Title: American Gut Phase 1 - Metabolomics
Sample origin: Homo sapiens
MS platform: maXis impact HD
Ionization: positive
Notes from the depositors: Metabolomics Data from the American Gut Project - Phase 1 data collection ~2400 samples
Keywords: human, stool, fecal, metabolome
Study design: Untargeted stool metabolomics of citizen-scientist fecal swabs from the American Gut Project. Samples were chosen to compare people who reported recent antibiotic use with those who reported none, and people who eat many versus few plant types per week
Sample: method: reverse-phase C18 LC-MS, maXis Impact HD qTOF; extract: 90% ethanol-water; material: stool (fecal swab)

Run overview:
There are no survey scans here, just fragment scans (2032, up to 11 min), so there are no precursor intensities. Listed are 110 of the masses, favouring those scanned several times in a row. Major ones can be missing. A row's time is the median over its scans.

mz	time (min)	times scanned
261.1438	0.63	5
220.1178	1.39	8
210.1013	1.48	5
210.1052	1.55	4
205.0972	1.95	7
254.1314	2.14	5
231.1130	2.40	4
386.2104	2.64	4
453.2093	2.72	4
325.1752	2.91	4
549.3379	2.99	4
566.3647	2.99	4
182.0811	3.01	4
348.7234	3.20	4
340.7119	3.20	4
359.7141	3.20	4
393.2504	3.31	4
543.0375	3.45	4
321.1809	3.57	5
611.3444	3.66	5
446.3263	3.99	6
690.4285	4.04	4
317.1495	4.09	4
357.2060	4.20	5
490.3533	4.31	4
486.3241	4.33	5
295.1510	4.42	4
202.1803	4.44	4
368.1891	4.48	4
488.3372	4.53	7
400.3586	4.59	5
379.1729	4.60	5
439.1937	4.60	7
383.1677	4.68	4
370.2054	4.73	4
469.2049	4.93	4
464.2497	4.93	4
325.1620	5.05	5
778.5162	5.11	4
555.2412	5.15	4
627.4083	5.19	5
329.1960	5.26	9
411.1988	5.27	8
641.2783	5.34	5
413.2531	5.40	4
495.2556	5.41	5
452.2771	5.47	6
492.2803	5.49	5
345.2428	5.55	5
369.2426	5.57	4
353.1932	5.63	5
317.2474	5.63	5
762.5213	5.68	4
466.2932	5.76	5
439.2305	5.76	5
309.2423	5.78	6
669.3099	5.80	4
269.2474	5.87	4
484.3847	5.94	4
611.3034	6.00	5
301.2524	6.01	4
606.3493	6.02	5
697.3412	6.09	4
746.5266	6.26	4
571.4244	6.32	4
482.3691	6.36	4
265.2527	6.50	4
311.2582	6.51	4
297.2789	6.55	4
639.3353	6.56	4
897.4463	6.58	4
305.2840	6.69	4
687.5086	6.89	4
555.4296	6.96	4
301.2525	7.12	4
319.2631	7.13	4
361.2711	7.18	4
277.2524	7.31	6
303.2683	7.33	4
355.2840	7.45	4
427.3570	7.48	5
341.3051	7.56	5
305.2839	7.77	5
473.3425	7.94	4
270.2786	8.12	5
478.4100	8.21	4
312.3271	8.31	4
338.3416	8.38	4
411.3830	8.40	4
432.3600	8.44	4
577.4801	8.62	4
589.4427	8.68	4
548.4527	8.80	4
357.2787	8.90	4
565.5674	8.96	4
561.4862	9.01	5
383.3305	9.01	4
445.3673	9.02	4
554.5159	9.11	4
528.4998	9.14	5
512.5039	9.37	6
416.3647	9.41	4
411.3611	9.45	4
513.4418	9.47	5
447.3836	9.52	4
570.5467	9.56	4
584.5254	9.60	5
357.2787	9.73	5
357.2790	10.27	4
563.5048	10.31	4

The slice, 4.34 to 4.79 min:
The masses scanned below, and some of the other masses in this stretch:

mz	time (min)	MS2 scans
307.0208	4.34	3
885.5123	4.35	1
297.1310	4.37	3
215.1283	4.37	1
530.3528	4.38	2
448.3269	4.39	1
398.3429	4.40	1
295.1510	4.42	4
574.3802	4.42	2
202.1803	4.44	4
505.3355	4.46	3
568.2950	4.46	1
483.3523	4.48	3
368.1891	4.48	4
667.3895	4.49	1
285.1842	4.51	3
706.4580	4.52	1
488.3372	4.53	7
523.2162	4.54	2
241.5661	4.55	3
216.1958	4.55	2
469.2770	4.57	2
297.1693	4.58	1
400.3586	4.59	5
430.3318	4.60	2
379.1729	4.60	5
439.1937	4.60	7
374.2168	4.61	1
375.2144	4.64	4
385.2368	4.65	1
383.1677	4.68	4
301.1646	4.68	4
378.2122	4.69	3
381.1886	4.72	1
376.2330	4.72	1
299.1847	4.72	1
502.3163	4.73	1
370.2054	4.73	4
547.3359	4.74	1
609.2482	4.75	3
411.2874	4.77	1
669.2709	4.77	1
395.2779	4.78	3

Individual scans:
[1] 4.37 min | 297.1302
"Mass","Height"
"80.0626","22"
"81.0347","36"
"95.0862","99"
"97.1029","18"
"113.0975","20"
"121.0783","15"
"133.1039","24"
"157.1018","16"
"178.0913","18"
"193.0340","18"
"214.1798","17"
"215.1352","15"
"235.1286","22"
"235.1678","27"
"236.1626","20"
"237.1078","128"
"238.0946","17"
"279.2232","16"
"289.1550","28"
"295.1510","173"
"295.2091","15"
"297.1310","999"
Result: The ion is C13H22NaO6+. This scan alone may not settle the call.

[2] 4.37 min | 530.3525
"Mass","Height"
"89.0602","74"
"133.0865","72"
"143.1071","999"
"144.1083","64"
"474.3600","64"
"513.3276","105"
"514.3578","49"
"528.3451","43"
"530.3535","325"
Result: [M+NH4]+ of C24H48O11; best candidate, uncertain: CCCCCC(=O)OCCOCCOCCOCCOCCOCCOCCOCCOCCO. (p = 0.66).
Fragment ions:
- 530.3535: C24H52NO11+ (precursor)
- 513.3276: C24H49O11+ loss of NH3
- 143.1071: C8H15O2+
- 133.0865: C6H13O3+
- 89.0602: C4H9O2+
Structure candidates for C24H48O11 [M+NH4]+, most likely first:
- CCCCCC(=O)OCCOCCOCCOCCOCCOCCOCCOCCOCCO 66%
- something else 34%

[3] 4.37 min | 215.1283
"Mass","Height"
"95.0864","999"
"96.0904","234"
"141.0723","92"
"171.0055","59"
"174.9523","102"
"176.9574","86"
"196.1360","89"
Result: Likely formula C11H18O4 ([M+H]+, ion C11H19O4+). This scan alone may not settle the call. (p = 0.79).
Fragment ions:
- 95.0864: C7H11+
Structure candidates for C11H18O4 [M+H]+, most likely first:
- [2-(acetyloxymethyl)cyclopentyl]methyl acetate, CC(=O)OCC1CCCC1COC(C)=O 8%
- [1-(acetyloxymethyl)cyclopentyl]methyl acetate, CC(=O)OCC1(COC(C)=O)CCCC1 5%
- [(1R,2R)-2-acetyloxycycloheptyl] acetate, CC(=O)OC1CCCCCC1OC(C)=O 3%
- something else 84%

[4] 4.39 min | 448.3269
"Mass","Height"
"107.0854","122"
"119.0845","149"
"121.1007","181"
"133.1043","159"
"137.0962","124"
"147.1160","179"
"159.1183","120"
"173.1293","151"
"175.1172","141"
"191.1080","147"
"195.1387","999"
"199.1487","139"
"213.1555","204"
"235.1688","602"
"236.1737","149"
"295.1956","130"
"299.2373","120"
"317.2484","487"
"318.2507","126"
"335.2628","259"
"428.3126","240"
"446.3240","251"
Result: Tentative composition C23H46NO7+. (p = 0.60).
Fragment ions:
- 317.2484: C21H33O2+
- 299.2373: C21H31O+
- 235.1688: C15H23O2+
- 199.1487: C15H19+
- 195.1387: C12H19O2+
- 147.1160: C11H15+
- 137.0962: C9H13O+
- 121.1007: C9H13+
- 119.0845: C9H11+
- 107.0854: C8H11+

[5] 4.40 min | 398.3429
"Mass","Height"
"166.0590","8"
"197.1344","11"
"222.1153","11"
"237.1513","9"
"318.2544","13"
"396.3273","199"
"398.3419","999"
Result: The ion is C27H44NO+. This scan alone may not settle the call.

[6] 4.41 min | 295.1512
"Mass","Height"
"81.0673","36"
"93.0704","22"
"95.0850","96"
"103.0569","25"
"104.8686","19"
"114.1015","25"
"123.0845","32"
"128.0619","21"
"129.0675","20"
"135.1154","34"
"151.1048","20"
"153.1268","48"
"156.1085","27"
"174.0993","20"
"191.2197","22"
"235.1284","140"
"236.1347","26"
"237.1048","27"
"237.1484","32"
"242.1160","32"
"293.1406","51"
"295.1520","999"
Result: Tentative composition C14H24NaO5+. This scan alone may not settle the call.

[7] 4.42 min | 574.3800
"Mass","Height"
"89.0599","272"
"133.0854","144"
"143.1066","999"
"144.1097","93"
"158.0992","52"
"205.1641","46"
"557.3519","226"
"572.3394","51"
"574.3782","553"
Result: [M+NH4]+ of C26H52O12; best candidate, uncertain: CCCCCC(=O)OCCOCCOCCOCCOCCOCCOCCOCCOCCOCCO. (p = 0.66).
Fragment ions:
- 574.3782: C26H56NO12+ (precursor)
- 557.3519: C26H53O12+ loss of NH3
- 143.1066: C8H15O2+
- 133.0854: C6H13O3+
- 89.0599: C4H9O2+
Structure candidates for C26H52O12 [M+NH4]+, most likely first:
- CCCCCC(=O)OCCOCCOCCOCCOCCOCCOCCOCCOCCOCCO 66%
- CCC(C)(C)C(=O)OCCOCCOCCOCCOCCOCCOCCOCCOCCOCCO 4%
- something else 30%

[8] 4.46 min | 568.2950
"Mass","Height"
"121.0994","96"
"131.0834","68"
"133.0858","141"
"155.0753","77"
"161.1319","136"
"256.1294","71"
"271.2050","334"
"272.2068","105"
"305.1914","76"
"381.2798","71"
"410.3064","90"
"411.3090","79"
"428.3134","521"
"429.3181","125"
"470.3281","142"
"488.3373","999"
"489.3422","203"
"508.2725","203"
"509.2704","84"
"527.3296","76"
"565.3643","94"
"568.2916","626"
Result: Tentative composition C29H46NO8S+. (p = 0.59).
Fragment ions:
- 568.2916: C29H46NO8S+ (precursor)
- 508.2725: C27H42NO6S+ loss of C2H4O2
- 488.3373: C29H46NO5+ loss of SO3
- 470.3281: C29H44NO4+ loss of H2O4S
- 271.2050: C19H27O+
- 161.1319: C12H17+

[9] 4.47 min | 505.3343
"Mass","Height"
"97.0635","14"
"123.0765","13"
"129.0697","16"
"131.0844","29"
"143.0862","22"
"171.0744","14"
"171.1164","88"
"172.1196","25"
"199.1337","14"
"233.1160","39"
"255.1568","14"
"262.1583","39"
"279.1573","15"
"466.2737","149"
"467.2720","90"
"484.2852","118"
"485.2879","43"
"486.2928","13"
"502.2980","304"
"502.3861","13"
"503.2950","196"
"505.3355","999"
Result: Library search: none. No confident formula. Small ions: 171.1164 C13H15+, 143.0862 C11H11+, 129.0697 C10H9+.

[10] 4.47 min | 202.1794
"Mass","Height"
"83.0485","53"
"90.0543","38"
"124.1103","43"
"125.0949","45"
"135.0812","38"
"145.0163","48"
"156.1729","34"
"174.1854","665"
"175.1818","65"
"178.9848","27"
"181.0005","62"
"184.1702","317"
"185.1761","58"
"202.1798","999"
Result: Likely formula C11H23NO2 ([M+H]+, ion C11H24NO2+). (p = 0.93).
Fragment ions:
- 202.1798: C11H24NO2+ (precursor)
- 184.1702: C11H22NO+ loss of H2O
- 174.1854: C10H24NO+ loss of CO
- 90.0543: C3H8NO2+
- 83.0485: C5H7O+
Structure candidates for C11H23NO2 [M+H]+, most likely first:
- CCCCCCCCN(C=O)CCO (in silico) 18%
- something else 82%

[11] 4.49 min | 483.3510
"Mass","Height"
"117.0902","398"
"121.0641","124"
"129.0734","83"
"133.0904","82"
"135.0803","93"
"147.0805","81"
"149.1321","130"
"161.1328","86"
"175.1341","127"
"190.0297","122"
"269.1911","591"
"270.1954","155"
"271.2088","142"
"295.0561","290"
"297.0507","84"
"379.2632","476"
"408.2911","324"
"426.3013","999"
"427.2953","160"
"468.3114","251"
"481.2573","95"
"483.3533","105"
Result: Tentative composition C24H51O9+. Some main peaks are unassigned, so the spectrum may be mixed.

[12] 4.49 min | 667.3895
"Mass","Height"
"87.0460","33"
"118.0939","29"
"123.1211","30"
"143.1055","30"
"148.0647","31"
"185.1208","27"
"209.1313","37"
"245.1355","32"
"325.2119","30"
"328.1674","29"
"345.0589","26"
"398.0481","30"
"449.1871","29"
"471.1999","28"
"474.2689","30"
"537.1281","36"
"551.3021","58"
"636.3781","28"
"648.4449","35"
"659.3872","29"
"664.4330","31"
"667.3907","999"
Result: Tentative composition C30H60NaO14+. Another ion of the same compound would help confirm this.

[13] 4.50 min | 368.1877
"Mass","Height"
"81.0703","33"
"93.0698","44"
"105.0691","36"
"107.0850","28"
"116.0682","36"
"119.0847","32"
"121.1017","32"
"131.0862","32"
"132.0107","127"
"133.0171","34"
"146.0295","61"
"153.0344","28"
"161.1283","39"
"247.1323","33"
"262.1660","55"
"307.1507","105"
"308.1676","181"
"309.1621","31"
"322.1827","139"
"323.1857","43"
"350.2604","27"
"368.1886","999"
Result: Likely formula C19H29NO4S ([M+H]+, ion C19H30NO4S+). This scan alone may not settle the call. (p = 0.81).
Fragment ions:
- 368.1886: C19H30NO4S+ (precursor)
- 322.1827: C18H28NO2S+ loss of CH2O2
- 308.1676: C17H26NO2S+ loss of C2H4O2
- 247.1323: C15H19O3+
- 132.0107: C4H6NO2S+
- 131.0862: C10H11+
- 121.1017: C9H13+
- 119.0847: C9H11+
- 107.0850: C8H11+
- 105.0691: C8H9+
- 93.0698: C7H9+
- 81.0703: C6H9+

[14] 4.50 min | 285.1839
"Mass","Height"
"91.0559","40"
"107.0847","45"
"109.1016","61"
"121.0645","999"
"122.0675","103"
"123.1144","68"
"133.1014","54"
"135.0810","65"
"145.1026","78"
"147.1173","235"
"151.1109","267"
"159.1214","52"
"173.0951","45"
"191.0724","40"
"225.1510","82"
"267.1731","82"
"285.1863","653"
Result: [M+H]+ of C19H24O2, probably Androsta-1,4-Dien-3,17-Dione, CC12C=CC(=O)C=C1CCC1C2CCC2(C)C(=O)CCC12. (p = 0.73).
Fragment ions:
- 285.1863: C19H25O2+ (precursor)
- 267.1731: C19H23O+ loss of H2O
- 173.0951: C12H13O+
- 151.1109: C10H15O+
- 147.1173: C11H15+
- 135.0810: C9H11O+
- 133.1014: C10H13+
- 121.0645: C8H9O+
- 109.1016: C8H13+
- 107.0847: C8H11+
Structure candidates for C19H24O2 [M+H]+, most likely first:
- Androsta-1,4-Dien-3,17-Dione, CC12C=CC(=O)C=C1CCC1C2CCC2(C)C(=O)CCC12 73%
- CC12CCC3C(CCC4=CC(=O)C=CC43C)C1CC(=O)C2 10%
- something else 17%

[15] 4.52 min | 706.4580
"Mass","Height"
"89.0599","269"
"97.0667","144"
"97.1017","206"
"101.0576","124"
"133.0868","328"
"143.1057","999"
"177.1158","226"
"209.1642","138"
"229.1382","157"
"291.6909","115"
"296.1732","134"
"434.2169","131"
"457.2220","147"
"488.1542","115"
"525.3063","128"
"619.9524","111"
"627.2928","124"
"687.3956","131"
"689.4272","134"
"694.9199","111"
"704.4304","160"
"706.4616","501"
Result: Tentative composition C32H68NO15+. This scan alone may not settle the call.

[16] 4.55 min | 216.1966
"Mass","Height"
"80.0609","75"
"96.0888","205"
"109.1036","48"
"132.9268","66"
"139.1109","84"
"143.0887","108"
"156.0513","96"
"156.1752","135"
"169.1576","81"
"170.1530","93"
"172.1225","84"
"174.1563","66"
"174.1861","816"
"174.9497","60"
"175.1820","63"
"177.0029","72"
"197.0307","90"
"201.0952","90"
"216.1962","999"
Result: Likely formula C12H25NO2 ([M+H]+, ion C12H26NO2+). This scan alone may not settle the call. (p = 0.90).
Fragment ions:
- 216.1962: C12H26NO2+ (precursor)
- 174.1861: C10H24NO+ loss of C2H2O
- 170.1530: C10H20NO+ loss of C2H6O
- 169.1576: C11H21O+ loss of CH5NO
- 156.1752: C10H22N+ loss of C2H4O2
- 139.1109: C9H15O+

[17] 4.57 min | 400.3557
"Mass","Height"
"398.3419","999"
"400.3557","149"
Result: The ion is C27H46NO+. This scan alone may not settle the call.

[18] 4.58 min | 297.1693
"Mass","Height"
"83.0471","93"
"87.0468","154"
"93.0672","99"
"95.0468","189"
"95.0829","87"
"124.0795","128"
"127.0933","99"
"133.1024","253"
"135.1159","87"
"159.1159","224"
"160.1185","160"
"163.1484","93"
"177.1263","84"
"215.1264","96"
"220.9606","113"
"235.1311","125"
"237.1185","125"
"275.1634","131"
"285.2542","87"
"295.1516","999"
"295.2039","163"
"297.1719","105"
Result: The ion is C16H25O5+. This scan alone may not settle the call.

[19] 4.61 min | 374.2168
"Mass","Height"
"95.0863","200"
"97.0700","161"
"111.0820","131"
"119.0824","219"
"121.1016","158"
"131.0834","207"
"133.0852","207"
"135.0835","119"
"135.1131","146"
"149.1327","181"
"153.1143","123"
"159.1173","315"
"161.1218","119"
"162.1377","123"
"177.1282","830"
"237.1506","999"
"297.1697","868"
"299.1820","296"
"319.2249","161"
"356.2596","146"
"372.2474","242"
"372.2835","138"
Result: Tentative composition C18H32NO7+. (p = 0.83).
Fragment ions:
- 297.1697: C16H25O5+ loss of C2H7NO2
- 237.1506: C17H19N+•
- 177.1282: C12H17O+
- 159.1173: C12H15+
- 149.1327: C11H17+
- 133.0852: C6H13O3+
- 121.1016: C9H13+
- 95.0863: C7H11+

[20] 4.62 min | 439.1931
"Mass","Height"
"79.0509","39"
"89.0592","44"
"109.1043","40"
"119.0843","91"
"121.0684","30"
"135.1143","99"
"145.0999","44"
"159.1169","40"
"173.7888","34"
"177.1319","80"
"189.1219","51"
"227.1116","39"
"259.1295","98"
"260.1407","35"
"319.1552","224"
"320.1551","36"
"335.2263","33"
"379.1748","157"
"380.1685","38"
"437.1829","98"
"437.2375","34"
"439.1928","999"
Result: Tentative composition C20H32NaO9+.

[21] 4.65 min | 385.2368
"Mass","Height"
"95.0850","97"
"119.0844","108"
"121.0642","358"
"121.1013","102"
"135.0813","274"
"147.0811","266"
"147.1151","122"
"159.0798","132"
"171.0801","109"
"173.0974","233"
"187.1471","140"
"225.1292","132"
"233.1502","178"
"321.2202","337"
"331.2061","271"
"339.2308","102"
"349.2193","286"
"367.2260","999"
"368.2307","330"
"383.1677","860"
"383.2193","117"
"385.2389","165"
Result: Likely formula C24H32O4 ([M+H]+, ion C24H33O4+). (p = 0.92).
Fragment ions:
- 385.2389: C24H33O4+ (precursor)
- 367.2260: C24H31O3+ loss of H2O
- 339.2308: C23H31O2+ loss of CH2O2
- 331.2061: C24H27O+ loss of 3 H2O
- 321.2202: C23H29O+ loss of CH2O2 + H2O
- 187.1471: C14H19+
- 171.0801: C12H11O+
- 159.0798: C11H11O+
- 147.0811: C10H11O+
- 135.0813: C9H11O+
- 121.1013: C9H13+
- 121.0642: C8H9O+
- 95.0850: C7H11+
Structure candidates for C24H32O4 [M+H]+, most likely first:
- CC(CCC(=O)O)C1CCC2C3CCC4=CC(=O)C=CC4(C)C3CC(=O)C12C 29%
- CC12C=CC(=O)C=C1CCC1C2CCC2(C)C1C1CCC1C2(O)CCC(=O)O 7%
- something else 64%

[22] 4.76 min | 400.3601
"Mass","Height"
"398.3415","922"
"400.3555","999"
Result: Tentative composition C27H46NO+. This scan alone may not settle the call.

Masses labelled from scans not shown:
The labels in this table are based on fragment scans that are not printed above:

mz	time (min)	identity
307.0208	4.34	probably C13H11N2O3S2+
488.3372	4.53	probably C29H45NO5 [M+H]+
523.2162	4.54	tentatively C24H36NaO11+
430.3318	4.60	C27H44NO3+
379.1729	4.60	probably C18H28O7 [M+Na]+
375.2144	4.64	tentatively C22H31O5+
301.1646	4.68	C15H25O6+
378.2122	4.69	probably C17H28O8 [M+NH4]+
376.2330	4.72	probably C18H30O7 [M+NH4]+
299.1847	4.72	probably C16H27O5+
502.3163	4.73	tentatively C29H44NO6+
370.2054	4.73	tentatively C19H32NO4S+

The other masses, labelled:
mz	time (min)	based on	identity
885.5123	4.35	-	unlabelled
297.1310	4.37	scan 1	probably C13H22NaO6+
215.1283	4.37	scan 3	probably C11H18O4 [M+H]+
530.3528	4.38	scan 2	tentatively CCCCCC(=O)OCCOCCOCCOCCOCCOCCOCCOCCOCCO, C24H48O11 [M+NH4]+, usually a lab contaminant
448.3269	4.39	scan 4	tentatively C23H46NO7+
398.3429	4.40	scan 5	probably C27H44NO+
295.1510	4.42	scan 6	tentatively C14H24NaO5+
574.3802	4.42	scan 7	tentatively CCCCCC(=O)OCCOCCOCCOCCOCCOCCOCCOCCOCCOCCO, C26H52O12 [M+NH4]+, usually a lab contaminant
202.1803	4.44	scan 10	probably C11H23NO2 [M+H]+
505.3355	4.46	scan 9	unlabelled
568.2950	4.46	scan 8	tentatively C29H46NO8S+
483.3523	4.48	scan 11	tentatively C24H51O9+ (the spectrum may be mixed)
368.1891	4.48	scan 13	probably C19H29NO4S [M+H]+
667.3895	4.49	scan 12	tentatively C30H60NaO14+
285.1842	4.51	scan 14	likely Androsta-1,4-Dien-3,17-Dione, C19H24O2 [M+H]+
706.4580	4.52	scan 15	tentatively C32H68NO15+
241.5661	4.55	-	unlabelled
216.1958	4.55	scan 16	probably C12H25NO2 [M+H]+
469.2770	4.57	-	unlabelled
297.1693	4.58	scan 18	probably C16H25O5+
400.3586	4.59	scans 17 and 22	probably C27H46NO+
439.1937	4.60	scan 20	tentatively C20H32NaO9+
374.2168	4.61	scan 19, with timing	probably [M+NH4]+ of the molecule that gives 379.1729 (C18H28O7)
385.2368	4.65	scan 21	probably C24H32O4 [M+H]+
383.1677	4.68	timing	probably [M+Na]+ of the molecule that gives 378.2122 (C17H28O8)
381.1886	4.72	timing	probably [M+Na]+ of the molecule that gives 376.2330 (C18H30O7)
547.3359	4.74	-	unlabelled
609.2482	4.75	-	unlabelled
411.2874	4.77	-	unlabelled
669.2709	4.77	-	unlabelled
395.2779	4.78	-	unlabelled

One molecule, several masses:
- At 4.60 min, 2 masses probably come from one molecule, C18H28O7: 379.1729 [M+Na]+ and 374.2168 [M+NH4]+.
- At 4.69 min, 2 masses probably come from one molecule, C17H28O8: 378.2122 [M+NH4]+ and 383.1677 [M+Na]+.
- At 4.72 min, 2 masses probably come from one molecule, C18H30O7: 376.2330 [M+NH4]+ and 381.1886 [M+Na]+.